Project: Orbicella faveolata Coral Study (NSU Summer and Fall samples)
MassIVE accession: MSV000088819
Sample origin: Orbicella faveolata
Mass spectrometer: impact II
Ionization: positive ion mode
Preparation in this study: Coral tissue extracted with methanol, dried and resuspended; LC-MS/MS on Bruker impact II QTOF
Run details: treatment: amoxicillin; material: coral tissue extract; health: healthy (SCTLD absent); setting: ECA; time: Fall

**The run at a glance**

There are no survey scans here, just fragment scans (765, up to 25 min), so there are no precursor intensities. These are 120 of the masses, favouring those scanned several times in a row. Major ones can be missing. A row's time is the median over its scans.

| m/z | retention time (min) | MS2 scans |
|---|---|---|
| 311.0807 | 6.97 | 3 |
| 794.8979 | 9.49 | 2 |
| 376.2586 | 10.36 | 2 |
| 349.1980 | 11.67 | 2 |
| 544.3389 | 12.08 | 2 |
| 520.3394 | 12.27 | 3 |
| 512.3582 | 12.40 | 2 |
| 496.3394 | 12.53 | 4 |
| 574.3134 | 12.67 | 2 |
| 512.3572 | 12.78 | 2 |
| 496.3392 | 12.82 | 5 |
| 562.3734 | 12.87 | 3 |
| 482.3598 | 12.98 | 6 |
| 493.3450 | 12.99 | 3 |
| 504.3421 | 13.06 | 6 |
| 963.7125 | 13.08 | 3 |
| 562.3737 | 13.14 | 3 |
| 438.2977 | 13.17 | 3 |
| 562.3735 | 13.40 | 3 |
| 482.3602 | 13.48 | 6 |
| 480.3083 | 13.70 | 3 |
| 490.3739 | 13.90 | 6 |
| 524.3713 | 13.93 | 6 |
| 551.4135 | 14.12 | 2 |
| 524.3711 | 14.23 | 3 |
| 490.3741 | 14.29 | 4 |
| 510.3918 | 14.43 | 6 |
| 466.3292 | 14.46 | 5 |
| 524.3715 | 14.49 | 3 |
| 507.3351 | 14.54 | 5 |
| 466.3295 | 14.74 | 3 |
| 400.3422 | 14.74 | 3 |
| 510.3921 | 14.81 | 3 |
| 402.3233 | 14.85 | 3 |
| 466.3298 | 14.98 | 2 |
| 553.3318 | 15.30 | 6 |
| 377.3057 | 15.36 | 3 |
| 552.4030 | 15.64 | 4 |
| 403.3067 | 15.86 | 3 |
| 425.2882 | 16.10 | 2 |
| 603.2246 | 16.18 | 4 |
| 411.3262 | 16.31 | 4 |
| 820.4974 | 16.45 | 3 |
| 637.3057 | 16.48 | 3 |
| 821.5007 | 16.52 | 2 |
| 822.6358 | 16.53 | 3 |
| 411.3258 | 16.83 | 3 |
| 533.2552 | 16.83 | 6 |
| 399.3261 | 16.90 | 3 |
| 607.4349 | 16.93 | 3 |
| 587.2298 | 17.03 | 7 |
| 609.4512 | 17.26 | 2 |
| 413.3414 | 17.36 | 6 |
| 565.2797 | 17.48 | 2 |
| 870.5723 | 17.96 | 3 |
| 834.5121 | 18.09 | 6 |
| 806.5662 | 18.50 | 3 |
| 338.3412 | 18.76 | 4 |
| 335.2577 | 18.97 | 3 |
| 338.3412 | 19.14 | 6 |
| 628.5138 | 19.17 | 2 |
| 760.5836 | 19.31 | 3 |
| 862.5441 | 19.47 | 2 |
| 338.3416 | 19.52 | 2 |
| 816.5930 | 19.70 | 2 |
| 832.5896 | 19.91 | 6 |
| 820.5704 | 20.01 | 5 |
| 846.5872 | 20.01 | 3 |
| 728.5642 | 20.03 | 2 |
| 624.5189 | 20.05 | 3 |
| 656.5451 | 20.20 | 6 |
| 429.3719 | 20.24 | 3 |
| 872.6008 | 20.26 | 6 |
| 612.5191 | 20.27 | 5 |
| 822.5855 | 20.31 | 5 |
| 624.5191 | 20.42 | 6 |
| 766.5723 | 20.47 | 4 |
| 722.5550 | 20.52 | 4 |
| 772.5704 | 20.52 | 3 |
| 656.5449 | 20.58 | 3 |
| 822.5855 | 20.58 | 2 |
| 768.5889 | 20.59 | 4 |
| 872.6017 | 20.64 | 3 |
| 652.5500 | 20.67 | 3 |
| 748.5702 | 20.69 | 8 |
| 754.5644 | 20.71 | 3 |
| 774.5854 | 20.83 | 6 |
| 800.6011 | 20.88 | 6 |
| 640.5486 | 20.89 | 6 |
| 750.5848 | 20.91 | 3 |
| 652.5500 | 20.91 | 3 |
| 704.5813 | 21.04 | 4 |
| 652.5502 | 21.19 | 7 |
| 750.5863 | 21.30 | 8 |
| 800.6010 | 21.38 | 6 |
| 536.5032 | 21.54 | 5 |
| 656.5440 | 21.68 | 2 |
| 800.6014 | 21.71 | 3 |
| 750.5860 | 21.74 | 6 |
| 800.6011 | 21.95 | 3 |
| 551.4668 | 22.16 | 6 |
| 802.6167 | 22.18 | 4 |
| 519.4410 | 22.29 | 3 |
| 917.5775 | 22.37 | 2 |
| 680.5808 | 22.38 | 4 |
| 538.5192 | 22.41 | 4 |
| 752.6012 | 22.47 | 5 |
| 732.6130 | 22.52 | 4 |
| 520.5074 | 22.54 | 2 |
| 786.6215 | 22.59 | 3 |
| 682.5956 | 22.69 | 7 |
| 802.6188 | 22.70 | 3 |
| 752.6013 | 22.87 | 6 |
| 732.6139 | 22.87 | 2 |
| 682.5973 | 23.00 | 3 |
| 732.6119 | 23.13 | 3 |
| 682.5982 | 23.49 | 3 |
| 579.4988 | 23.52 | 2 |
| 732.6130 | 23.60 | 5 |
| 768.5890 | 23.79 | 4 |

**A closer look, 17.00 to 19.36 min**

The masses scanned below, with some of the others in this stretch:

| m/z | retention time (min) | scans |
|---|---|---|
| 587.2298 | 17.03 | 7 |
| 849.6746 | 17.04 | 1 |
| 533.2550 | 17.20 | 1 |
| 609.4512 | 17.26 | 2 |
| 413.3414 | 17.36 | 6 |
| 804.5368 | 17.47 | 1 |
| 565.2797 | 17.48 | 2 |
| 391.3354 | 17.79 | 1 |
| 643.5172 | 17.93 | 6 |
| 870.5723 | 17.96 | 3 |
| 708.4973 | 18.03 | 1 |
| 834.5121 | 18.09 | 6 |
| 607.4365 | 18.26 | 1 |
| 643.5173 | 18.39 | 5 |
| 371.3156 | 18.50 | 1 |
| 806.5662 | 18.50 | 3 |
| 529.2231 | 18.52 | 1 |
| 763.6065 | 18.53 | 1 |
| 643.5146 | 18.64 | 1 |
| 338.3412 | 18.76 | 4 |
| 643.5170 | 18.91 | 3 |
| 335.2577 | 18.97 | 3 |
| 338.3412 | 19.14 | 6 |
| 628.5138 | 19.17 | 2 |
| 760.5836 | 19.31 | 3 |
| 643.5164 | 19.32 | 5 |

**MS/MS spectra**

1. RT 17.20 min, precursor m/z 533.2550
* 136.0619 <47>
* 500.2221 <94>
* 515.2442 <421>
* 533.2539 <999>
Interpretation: C33H33N4O3+; most likely C33H32N4O3 as [M+H]+. No structure assigned. This scan alone may not settle the call.
Peak formulas, by exact mass: 533.2539 = C33H33N4O3+ precursor; 515.2442 = C33H31N4O2+ (loss of H2O); 500.2221 = C32H28N4O2+•

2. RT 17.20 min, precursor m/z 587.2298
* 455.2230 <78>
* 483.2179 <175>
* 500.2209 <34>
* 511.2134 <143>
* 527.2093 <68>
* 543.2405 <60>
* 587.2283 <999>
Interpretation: Tentative composition C35H31N4O5+. This scan alone may not settle the call.
Peak formulas, by exact mass: 587.2283 = C35H31N4O5+ precursor; 543.2405 = C34H31N4O3+ (loss of CO2); 527.2093 = C33H27N4O3+ (loss of C2H4O2); 511.2134 = C33H27N4O2+ (loss of C2H4O3); 500.2209 = C34H30NO3+ (loss of CHN3O2)
Chance of each structure for C35H30N4O5 [M+H]+: 0.27 C=CC1=C(C)c2cc3[nH]c(c(C=CC(=O)O)c3C)c3c4nc(cc5[nH]c(cc1n2)c(C)c5C=C)C(C)=C4C(=O)C3C(=O)OC; 0.73 something else

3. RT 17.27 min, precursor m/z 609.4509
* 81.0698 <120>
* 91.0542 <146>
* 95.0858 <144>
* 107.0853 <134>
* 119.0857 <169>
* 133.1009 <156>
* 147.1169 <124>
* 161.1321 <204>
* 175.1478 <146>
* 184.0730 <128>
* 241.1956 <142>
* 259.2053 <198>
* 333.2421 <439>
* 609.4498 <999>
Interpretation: Tentative composition C39H61O5+.
Peak formulas, by exact mass: 609.4498 = C39H61O5+ precursor; 333.2421 = C21H33O3+; 259.2053 = C18H27O+; 241.1956 = C18H25+; 175.1478 = C13H19+; 161.1321 = C12H17+; 147.1169 = C11H15+; 133.1009 = C10H13+; 119.0857 = C9H11+; 107.0853 = C8H11+; 95.0858 = C7H11+; 91.0542 = C7H7+; 81.0698 = C6H9+

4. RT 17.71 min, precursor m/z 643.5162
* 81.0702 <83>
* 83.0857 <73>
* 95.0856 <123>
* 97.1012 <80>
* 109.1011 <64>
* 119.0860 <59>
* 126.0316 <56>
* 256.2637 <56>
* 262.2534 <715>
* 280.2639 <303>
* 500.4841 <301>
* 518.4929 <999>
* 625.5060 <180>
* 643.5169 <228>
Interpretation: C36H72N2O5P+; most likely C36H71N2O5P as [M+H]+. No structure assigned.
Peak formulas, by exact mass: 643.5169 = C36H72N2O5P+ precursor; 625.5060 = C36H70N2O4P+ (loss of H2O); 518.4929 = C34H64NO2+; 500.4841 = C34H62NO+; 280.2639 = C18H34NO+; 262.2534 = C18H32N+; 256.2637 = C16H34NO+; 126.0316 = C2H9NO3P+; 119.0860 = C9H11+; 109.1011 = C8H13+; 97.1012 = C7H13+; 95.0856 = C7H11+; 83.0857 = C6H11+; 81.0702 = C6H9+
Chance of each structure for C36H71N2O5P [M+H]+: 0.57 CCCCCCCCCC=CCCC=CC(O)C(COP(=O)(O)CCN)NC(=O)CCCCCCCCCCCCCCC; 0.43 something else

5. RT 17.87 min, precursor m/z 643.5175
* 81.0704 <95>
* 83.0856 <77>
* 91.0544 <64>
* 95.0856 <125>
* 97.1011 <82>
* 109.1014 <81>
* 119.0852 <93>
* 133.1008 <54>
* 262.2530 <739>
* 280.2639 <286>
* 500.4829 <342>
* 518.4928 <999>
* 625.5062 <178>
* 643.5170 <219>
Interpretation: C36H72N2O5P+; most likely C36H71N2O5P as [M+H]+. No structure assigned.
Peak formulas, by exact mass: 643.5170 = C36H72N2O5P+ precursor; 625.5062 = C36H70N2O4P+ (loss of H2O); 518.4928 = C34H64NO2+; 500.4829 = C34H62NO+; 280.2639 = C18H34NO+; 262.2530 = C18H32N+; 133.1008 = C10H13+; 119.0852 = C9H11+; 109.1014 = C8H13+; 97.1011 = C7H13+; 95.0856 = C7H11+; 91.0544 = C7H7+; 83.0856 = C6H11+; 81.0704 = C6H9+
Chance of each structure for C36H71N2O5P [M+H]+: 0.57 CCCCCCCCCC=CCCC=CC(O)C(COP(=O)(O)CCN)NC(=O)CCCCCCCCCCCCCCC; 0.43 something else

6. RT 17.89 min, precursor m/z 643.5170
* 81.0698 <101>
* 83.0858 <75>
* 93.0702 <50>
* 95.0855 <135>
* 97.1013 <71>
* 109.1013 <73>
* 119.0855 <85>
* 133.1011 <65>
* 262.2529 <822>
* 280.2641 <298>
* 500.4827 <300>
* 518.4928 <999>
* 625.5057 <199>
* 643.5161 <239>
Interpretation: C36H72N2O5P+; most likely C36H71N2O5P as [M+H]+. No structure assigned.
Peak formulas, by exact mass: 643.5161 = C36H72N2O5P+ precursor; 625.5057 = C36H70N2O4P+ (loss of H2O); 518.4928 = C34H64NO2+; 500.4827 = C34H62NO+; 280.2641 = C18H34NO+; 262.2529 = C18H32N+; 133.1011 = C10H13+; 119.0855 = C9H11+; 109.1013 = C8H13+; 97.1013 = C7H13+; 95.0855 = C7H11+; 93.0702 = C7H9+; 83.0858 = C6H11+; 81.0698 = C6H9+
Chance of each structure for C36H71N2O5P [M+H]+: 0.57 CCCCCCCCCC=CCCC=CC(O)C(COP(=O)(O)CCN)NC(=O)CCCCCCCCCCCCCCC; 0.43 something else

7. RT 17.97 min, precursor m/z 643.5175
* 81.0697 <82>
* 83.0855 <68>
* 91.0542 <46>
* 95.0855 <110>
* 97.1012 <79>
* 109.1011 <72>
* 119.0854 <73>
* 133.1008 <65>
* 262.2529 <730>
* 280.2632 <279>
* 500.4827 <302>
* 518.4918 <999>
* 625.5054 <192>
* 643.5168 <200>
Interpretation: C36H72N2O5P+; most likely C36H71N2O5P as [M+H]+. No structure assigned.
Peak formulas, by exact mass: 643.5168 = C36H72N2O5P+ precursor; 625.5054 = C36H70N2O4P+ (loss of H2O); 518.4918 = C34H64NO2+; 500.4827 = C34H62NO+; 280.2632 = C18H34NO+; 262.2529 = C18H32N+; 133.1008 = C10H13+; 119.0854 = C9H11+; 109.1011 = C8H13+; 97.1012 = C7H13+; 95.0855 = C7H11+; 91.0542 = C7H7+; 83.0855 = C6H11+; 81.0697 = C6H9+
Chance of each structure for C36H71N2O5P [M+H]+: 0.57 CCCCCCCCCC=CCCC=CC(O)C(COP(=O)(O)CCN)NC(=O)CCCCCCCCCCCCCCC; 0.43 something else

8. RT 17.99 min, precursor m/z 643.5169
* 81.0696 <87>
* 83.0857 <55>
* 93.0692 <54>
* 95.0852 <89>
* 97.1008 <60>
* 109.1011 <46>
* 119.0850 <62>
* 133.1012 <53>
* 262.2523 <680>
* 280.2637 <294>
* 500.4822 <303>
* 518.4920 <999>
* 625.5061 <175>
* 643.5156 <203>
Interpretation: C36H72N2O5P+; most likely C36H71N2O5P as [M+H]+. No structure assigned.
Peak formulas, by exact mass: 643.5156 = C36H72N2O5P+ precursor; 625.5061 = C36H70N2O4P+ (loss of H2O); 518.4920 = C34H64NO2+; 500.4822 = C34H62NO+; 280.2637 = C18H34NO+; 262.2523 = C18H32N+; 133.1012 = C10H13+; 119.0850 = C9H11+; 109.1011 = C8H13+; 97.1008 = C7H13+; 95.0852 = C7H11+; 93.0692 = C7H9+; 83.0857 = C6H11+; 81.0696 = C6H9+
Chance of each structure for C36H71N2O5P [M+H]+: 0.57 CCCCCCCCCC=CCCC=CC(O)C(COP(=O)(O)CCN)NC(=O)CCCCCCCCCCCCCCC; 0.43 something else

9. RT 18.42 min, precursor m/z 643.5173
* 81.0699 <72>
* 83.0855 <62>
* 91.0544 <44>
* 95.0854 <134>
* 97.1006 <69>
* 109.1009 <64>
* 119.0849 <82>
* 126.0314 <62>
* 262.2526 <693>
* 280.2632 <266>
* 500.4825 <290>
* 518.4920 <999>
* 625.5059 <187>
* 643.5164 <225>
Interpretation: C36H72N2O5P+; most likely C36H71N2O5P as [M+H]+. No structure assigned.
Peak formulas, by exact mass: 643.5164 = C36H72N2O5P+ precursor; 625.5059 = C36H70N2O4P+ (loss of H2O); 518.4920 = C34H64NO2+; 500.4825 = C34H62NO+; 280.2632 = C18H34NO+; 262.2526 = C18H32N+; 126.0314 = C2H9NO3P+; 119.0849 = C9H11+; 109.1009 = C8H13+; 97.1006 = C7H13+; 95.0854 = C7H11+; 91.0544 = C7H7+; 83.0855 = C6H11+; 81.0699 = C6H9+
Chance of each structure for C36H71N2O5P [M+H]+: 0.57 CCCCCCCCCC=CCCC=CC(O)C(COP(=O)(O)CCN)NC(=O)CCCCCCCCCCCCCCC; 0.43 something else

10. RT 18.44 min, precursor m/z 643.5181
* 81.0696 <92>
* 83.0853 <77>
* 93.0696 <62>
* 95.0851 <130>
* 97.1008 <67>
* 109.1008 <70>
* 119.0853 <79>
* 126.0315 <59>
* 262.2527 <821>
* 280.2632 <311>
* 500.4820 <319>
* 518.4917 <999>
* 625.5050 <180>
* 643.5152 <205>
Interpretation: C36H72N2O5P+; most likely C36H71N2O5P as [M+H]+. No structure assigned.
Peak formulas, by exact mass: 643.5152 = C36H72N2O5P+ precursor; 625.5050 = C36H70N2O4P+ (loss of H2O); 518.4917 = C34H64NO2+; 500.4820 = C34H62NO+; 280.2632 = C18H34NO+; 262.2527 = C18H32N+; 126.0315 = C2H9NO3P+; 119.0853 = C9H11+; 109.1008 = C8H13+; 97.1008 = C7H13+; 95.0851 = C7H11+; 93.0696 = C7H9+; 83.0853 = C6H11+; 81.0696 = C6H9+
Chance of each structure for C36H71N2O5P [M+H]+: 0.57 CCCCCCCCCC=CCCC=CC(O)C(COP(=O)(O)CCN)NC(=O)CCCCCCCCCCCCCCC; 0.43 something else

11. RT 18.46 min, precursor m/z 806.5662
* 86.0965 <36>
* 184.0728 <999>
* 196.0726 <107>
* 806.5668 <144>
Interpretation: C46H81NO8P+; most likely C46H80NO8P as [M+H]+. No structure assigned.
Peak formulas, by exact mass: 806.5668 = C46H81NO8P+ precursor; 196.0726 = C6H15NO4P+

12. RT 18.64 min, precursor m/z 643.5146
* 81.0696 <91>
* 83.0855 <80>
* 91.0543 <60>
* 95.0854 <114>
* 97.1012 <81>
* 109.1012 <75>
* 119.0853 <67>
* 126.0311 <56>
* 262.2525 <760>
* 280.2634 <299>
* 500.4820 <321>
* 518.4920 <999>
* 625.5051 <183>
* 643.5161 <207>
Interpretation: C36H72N2O5P+; most likely C36H71N2O5P as [M+H]+. No structure assigned.
Peak formulas, by exact mass: 643.5161 = C36H72N2O5P+ precursor; 625.5051 = C36H70N2O4P+ (loss of H2O); 518.4920 = C34H64NO2+; 500.4820 = C34H62NO+; 280.2634 = C18H34NO+; 262.2525 = C18H32N+; 126.0311 = C2H9NO3P+; 119.0853 = C9H11+; 109.1012 = C8H13+; 97.1012 = C7H13+; 95.0854 = C7H11+; 91.0543 = C7H7+; 83.0855 = C6H11+; 81.0696 = C6H9+
Chance of each structure for C36H71N2O5P [M+H]+: 0.57 CCCCCCCCCC=CCCC=CC(O)C(COP(=O)(O)CCN)NC(=O)CCCCCCCCCCCCCCC; 0.43 something else

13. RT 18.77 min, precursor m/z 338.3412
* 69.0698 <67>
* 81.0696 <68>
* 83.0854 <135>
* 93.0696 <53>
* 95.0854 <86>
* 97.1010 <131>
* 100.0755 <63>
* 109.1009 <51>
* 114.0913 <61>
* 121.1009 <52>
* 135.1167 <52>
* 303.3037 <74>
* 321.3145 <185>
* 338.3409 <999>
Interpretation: C22H44NO+; most likely C22H43NO as [M+H]+. No structure assigned.
Peak formulas, by exact mass: 338.3409 = C22H44NO+ precursor; 321.3145 = C22H41O+ (loss of NH3); 303.3037 = C22H39+ (loss of H2O + NH3); 135.1167 = C10H15+; 121.1009 = C9H13+; 114.0913 = C6H12NO+; 109.1009 = C8H13+; 100.0755 = C5H10NO+; 97.1010 = C7H13+; 95.0854 = C7H11+; 93.0696 = C7H9+; 83.0854 = C6H11+; 81.0696 = C6H9+; 69.0698 = C5H9+

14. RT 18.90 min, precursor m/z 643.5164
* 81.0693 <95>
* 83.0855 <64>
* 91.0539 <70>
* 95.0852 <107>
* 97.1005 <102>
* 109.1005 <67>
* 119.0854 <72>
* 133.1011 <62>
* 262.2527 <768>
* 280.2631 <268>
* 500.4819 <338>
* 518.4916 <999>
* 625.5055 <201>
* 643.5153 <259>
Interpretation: C36H72N2O5P+; most likely C36H71N2O5P as [M+H]+. No structure assigned.
Peak formulas, by exact mass: 643.5153 = C36H72N2O5P+ precursor; 625.5055 = C36H70N2O4P+ (loss of H2O); 518.4916 = C34H64NO2+; 500.4819 = C34H62NO+; 280.2631 = C18H34NO+; 262.2527 = C18H32N+; 133.1011 = C10H13+; 119.0854 = C9H11+; 109.1005 = C8H13+; 97.1005 = C7H13+; 95.0852 = C7H11+; 91.0539 = C7H7+; 83.0855 = C6H11+; 81.0693 = C6H9+
Chance of each structure for C36H71N2O5P [M+H]+: 0.57 CCCCCCCCCC=CCCC=CC(O)C(COP(=O)(O)CCN)NC(=O)CCCCCCCCCCCCCCC; 0.43 something else

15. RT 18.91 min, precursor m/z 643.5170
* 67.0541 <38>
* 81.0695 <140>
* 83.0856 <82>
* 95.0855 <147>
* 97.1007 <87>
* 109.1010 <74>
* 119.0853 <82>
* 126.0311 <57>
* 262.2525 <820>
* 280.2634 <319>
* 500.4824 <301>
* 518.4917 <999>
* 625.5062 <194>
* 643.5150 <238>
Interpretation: C36H72N2O5P+; most likely C36H71N2O5P as [M+H]+. No structure assigned.
Peak formulas, by exact mass: 643.5150 = C36H72N2O5P+ precursor; 625.5062 = C36H70N2O4P+ (loss of H2O); 518.4917 = C34H64NO2+; 500.4824 = C34H62NO+; 280.2634 = C18H34NO+; 262.2525 = C18H32N+; 126.0311 = C2H9NO3P+; 119.0853 = C9H11+; 109.1010 = C8H13+; 97.1007 = C7H13+; 95.0855 = C7H11+; 83.0856 = C6H11+; 81.0695 = C6H9+
Chance of each structure for C36H71N2O5P [M+H]+: 0.57 CCCCCCCCCC=CCCC=CC(O)C(COP(=O)(O)CCN)NC(=O)CCCCCCCCCCCCCCC; 0.43 something else

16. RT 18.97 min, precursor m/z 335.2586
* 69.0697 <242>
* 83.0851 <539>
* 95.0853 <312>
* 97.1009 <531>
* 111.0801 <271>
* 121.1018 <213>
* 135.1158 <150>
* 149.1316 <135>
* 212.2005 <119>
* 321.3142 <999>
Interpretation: Ion formula C21H35O3+; adduct and structure open. This scan alone may not settle the call.
Peak formulas, by exact mass: 149.1316 = C11H17+; 135.1158 = C10H15+; 121.1018 = C9H13+; 111.0801 = C7H11O+; 97.1009 = C7H13+; 95.0853 = C7H11+; 83.0851 = C6H11+; 69.0697 = C5H9+
Chance of each structure for C21H34O3 [M+H]+: 0.06 3-[(Z)-hexadec-7-enyl]-4-methylfuran-2,5-dione, CCCCCCCCC=CCCCCCCC1=C(C)C(=O)OC1=O; 0.05 CCCC(C)CC(C)CC(C)C=C(C)c1oc(=O)c(C)c(O)c1C; 0.89 something else

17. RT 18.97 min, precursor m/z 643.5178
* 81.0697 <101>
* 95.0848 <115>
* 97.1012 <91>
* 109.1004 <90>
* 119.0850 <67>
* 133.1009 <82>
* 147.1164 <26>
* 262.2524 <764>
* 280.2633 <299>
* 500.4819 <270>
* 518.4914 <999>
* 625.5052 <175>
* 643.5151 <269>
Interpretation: C36H72N2O5P+; most likely C36H71N2O5P as [M+H]+. No structure assigned.
Peak formulas, by exact mass: 643.5151 = C36H72N2O5P+ precursor; 625.5052 = C36H70N2O4P+ (loss of H2O); 518.4914 = C34H64NO2+; 500.4819 = C34H62NO+; 280.2633 = C18H34NO+; 262.2524 = C18H32N+; 133.1009 = C10H13+; 119.0850 = C9H11+; 109.1004 = C8H13+; 97.1012 = C7H13+; 95.0848 = C7H11+; 81.0697 = C6H9+
Chance of each structure for C36H71N2O5P [M+H]+: 0.57 CCCCCCCCCC=CCCC=CC(O)C(COP(=O)(O)CCN)NC(=O)CCCCCCCCCCCCCCC; 0.43 something else

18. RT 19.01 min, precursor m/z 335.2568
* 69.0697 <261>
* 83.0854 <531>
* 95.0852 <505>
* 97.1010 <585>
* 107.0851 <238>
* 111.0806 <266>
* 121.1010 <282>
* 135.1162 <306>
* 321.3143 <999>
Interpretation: Ion formula C21H35O3+; adduct and structure open. This scan alone may not settle the call.
Peak formulas, by exact mass: 135.1162 = C10H15+; 121.1010 = C9H13+; 111.0806 = C7H11O+; 107.0851 = C8H11+; 97.1010 = C7H13+; 95.0852 = C7H11+; 83.0854 = C6H11+; 69.0697 = C5H9+
Chance of each structure for C21H34O3 [M+H]+: 0.06 3-[(Z)-hexadec-7-enyl]-4-methylfuran-2,5-dione, CCCCCCCCC=CCCCCCCC1=C(C)C(=O)OC1=O; 0.05 CCCC(C)CC(C)CC(C)C=C(C)c1oc(=O)c(C)c(O)c1C; 0.89 something else

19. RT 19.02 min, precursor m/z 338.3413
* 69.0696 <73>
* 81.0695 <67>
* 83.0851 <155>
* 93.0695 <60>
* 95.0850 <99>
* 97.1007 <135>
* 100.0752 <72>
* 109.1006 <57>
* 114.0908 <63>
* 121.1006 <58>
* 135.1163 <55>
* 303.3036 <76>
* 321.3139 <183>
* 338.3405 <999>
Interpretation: C22H44NO+; most likely C22H43NO as [M+H]+. No structure assigned. Class: Fatty Acyls.
Peak formulas, by exact mass: 338.3405 = C22H44NO+ precursor; 321.3139 = C22H41O+ (loss of NH3); 303.3036 = C22H39+ (loss of H2O + NH3); 135.1163 = C10H15+; 121.1006 = C9H13+; 114.0908 = C6H12NO+; 109.1006 = C8H13+; 100.0752 = C5H10NO+; 97.1007 = C7H13+; 95.0850 = C7H11+; 93.0695 = C7H9+; 83.0851 = C6H11+; 81.0695 = C6H9+; 69.0696 = C5H9+

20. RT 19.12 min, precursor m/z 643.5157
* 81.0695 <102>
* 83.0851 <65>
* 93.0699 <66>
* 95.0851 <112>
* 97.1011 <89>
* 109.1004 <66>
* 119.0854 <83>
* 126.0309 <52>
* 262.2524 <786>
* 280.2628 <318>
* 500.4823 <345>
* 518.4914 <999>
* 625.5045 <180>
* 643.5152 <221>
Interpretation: C36H72N2O5P+; most likely C36H71N2O5P as [M+H]+. No structure assigned.
Peak formulas, by exact mass: 643.5152 = C36H72N2O5P+ precursor; 625.5045 = C36H70N2O4P+ (loss of H2O); 518.4914 = C34H64NO2+; 500.4823 = C34H62NO+; 280.2628 = C18H34NO+; 262.2524 = C18H32N+; 126.0309 = C2H9NO3P+; 119.0854 = C9H11+; 109.1004 = C8H13+; 97.1011 = C7H13+; 95.0851 = C7H11+; 93.0699 = C7H9+; 83.0851 = C6H11+; 81.0695 = C6H9+
Chance of each structure for C36H71N2O5P [M+H]+: 0.57 CCCCCCCCCC=CCCC=CC(O)C(COP(=O)(O)CCN)NC(=O)CCCCCCCCCCCCCCC; 0.43 something else

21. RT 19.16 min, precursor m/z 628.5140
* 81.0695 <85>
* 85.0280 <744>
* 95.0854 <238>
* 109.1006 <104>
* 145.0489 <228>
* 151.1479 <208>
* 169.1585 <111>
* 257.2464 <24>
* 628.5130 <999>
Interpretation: Small ions: 151.1479 C11H19+, 109.1006 C8H13+, 95.0854 C7H11+, 85.0280 C4H5O2+, 81.0695 C6H9+.

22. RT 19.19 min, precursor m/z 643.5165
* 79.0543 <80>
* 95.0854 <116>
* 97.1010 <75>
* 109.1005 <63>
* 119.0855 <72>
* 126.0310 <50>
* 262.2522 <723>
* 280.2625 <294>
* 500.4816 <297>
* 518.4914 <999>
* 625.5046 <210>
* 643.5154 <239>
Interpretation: C36H72N2O5P+; most likely C36H71N2O5P as [M+H]+. No structure assigned.
Peak formulas, by exact mass: 643.5154 = C36H72N2O5P+ precursor; 625.5046 = C36H70N2O4P+ (loss of H2O); 518.4914 = C34H64NO2+; 500.4816 = C34H62NO+; 280.2625 = C18H34NO+; 262.2522 = C18H32N+; 126.0310 = C2H9NO3P+; 119.0855 = C9H11+; 109.1005 = C8H13+; 97.1010 = C7H13+; 95.0854 = C7H11+; 79.0543 = C6H7+
Chance of each structure for C36H71N2O5P [M+H]+: 0.57 CCCCCCCCCC=CCCC=CC(O)C(COP(=O)(O)CCN)NC(=O)CCCCCCCCCCCCCCC; 0.43 something else

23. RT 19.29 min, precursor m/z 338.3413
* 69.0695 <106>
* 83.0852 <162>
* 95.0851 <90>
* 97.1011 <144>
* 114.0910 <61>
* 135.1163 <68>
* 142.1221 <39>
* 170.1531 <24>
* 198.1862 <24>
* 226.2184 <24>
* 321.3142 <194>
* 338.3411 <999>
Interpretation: C22H44NO+; most likely C22H43NO as [M+H]+. No structure assigned.
Peak formulas, by exact mass: 338.3411 = C22H44NO+ precursor; 321.3142 = C22H41O+ (loss of NH3); 170.1531 = C10H20NO+; 142.1221 = C8H16NO+; 135.1163 = C10H15+; 114.0910 = C6H12NO+; 97.1011 = C7H13+; 95.0851 = C7H11+; 83.0852 = C6H11+; 69.0695 = C5H9+

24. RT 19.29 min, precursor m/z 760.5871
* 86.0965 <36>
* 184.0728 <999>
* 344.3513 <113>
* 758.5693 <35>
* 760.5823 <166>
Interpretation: C42H83NO8P+; most likely C42H82NO8P as [M+H]+. No structure assigned. Class: Glycerophospholipids.
Peak formulas, by exact mass: 760.5823 = C42H83NO8P+ precursor; 344.3513 = C21H46NO2+

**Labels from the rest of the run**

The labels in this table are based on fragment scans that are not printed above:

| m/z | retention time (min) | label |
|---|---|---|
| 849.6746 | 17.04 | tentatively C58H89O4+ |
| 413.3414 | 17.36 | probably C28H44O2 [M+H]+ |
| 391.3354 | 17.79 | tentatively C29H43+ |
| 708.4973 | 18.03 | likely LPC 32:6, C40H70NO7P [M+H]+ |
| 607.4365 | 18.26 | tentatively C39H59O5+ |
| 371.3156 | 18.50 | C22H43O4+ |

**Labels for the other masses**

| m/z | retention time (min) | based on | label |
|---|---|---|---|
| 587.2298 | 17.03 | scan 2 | tentatively C35H31N4O5+ |
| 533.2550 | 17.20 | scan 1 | probably C33H32N4O3 [M+H]+ |
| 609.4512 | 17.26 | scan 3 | tentatively C39H61O5+ |
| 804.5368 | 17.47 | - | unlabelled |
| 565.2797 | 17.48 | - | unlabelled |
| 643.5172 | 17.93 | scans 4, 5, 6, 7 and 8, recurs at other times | probably C36H71N2O5P [M+H]+ (perhaps background, or a peak's tail) |
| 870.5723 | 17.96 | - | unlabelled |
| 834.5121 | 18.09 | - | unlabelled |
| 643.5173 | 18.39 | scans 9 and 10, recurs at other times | probably C36H71N2O5P [M+H]+ (perhaps background, or a peak's tail) |
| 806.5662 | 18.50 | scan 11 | probably C46H80NO8P [M+H]+ |
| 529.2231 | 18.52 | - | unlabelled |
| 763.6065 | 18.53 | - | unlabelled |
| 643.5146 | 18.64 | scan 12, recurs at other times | probably C36H71N2O5P [M+H]+ (perhaps background, or a peak's tail) |
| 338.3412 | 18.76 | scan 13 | probably C22H43NO [M+H]+ |
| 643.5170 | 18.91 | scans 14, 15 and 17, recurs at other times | probably C36H71N2O5P [M+H]+ (perhaps background, or a peak's tail) |
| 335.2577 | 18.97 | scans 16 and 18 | probably C21H35O3+ |
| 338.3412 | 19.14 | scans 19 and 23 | probably C22H43NO [M+H]+ |
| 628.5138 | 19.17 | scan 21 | unlabelled |
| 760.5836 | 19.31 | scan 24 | probably C42H82NO8P [M+H]+ |
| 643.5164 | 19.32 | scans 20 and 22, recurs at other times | probably C36H71N2O5P [M+H]+ (perhaps background, or a peak's tail) |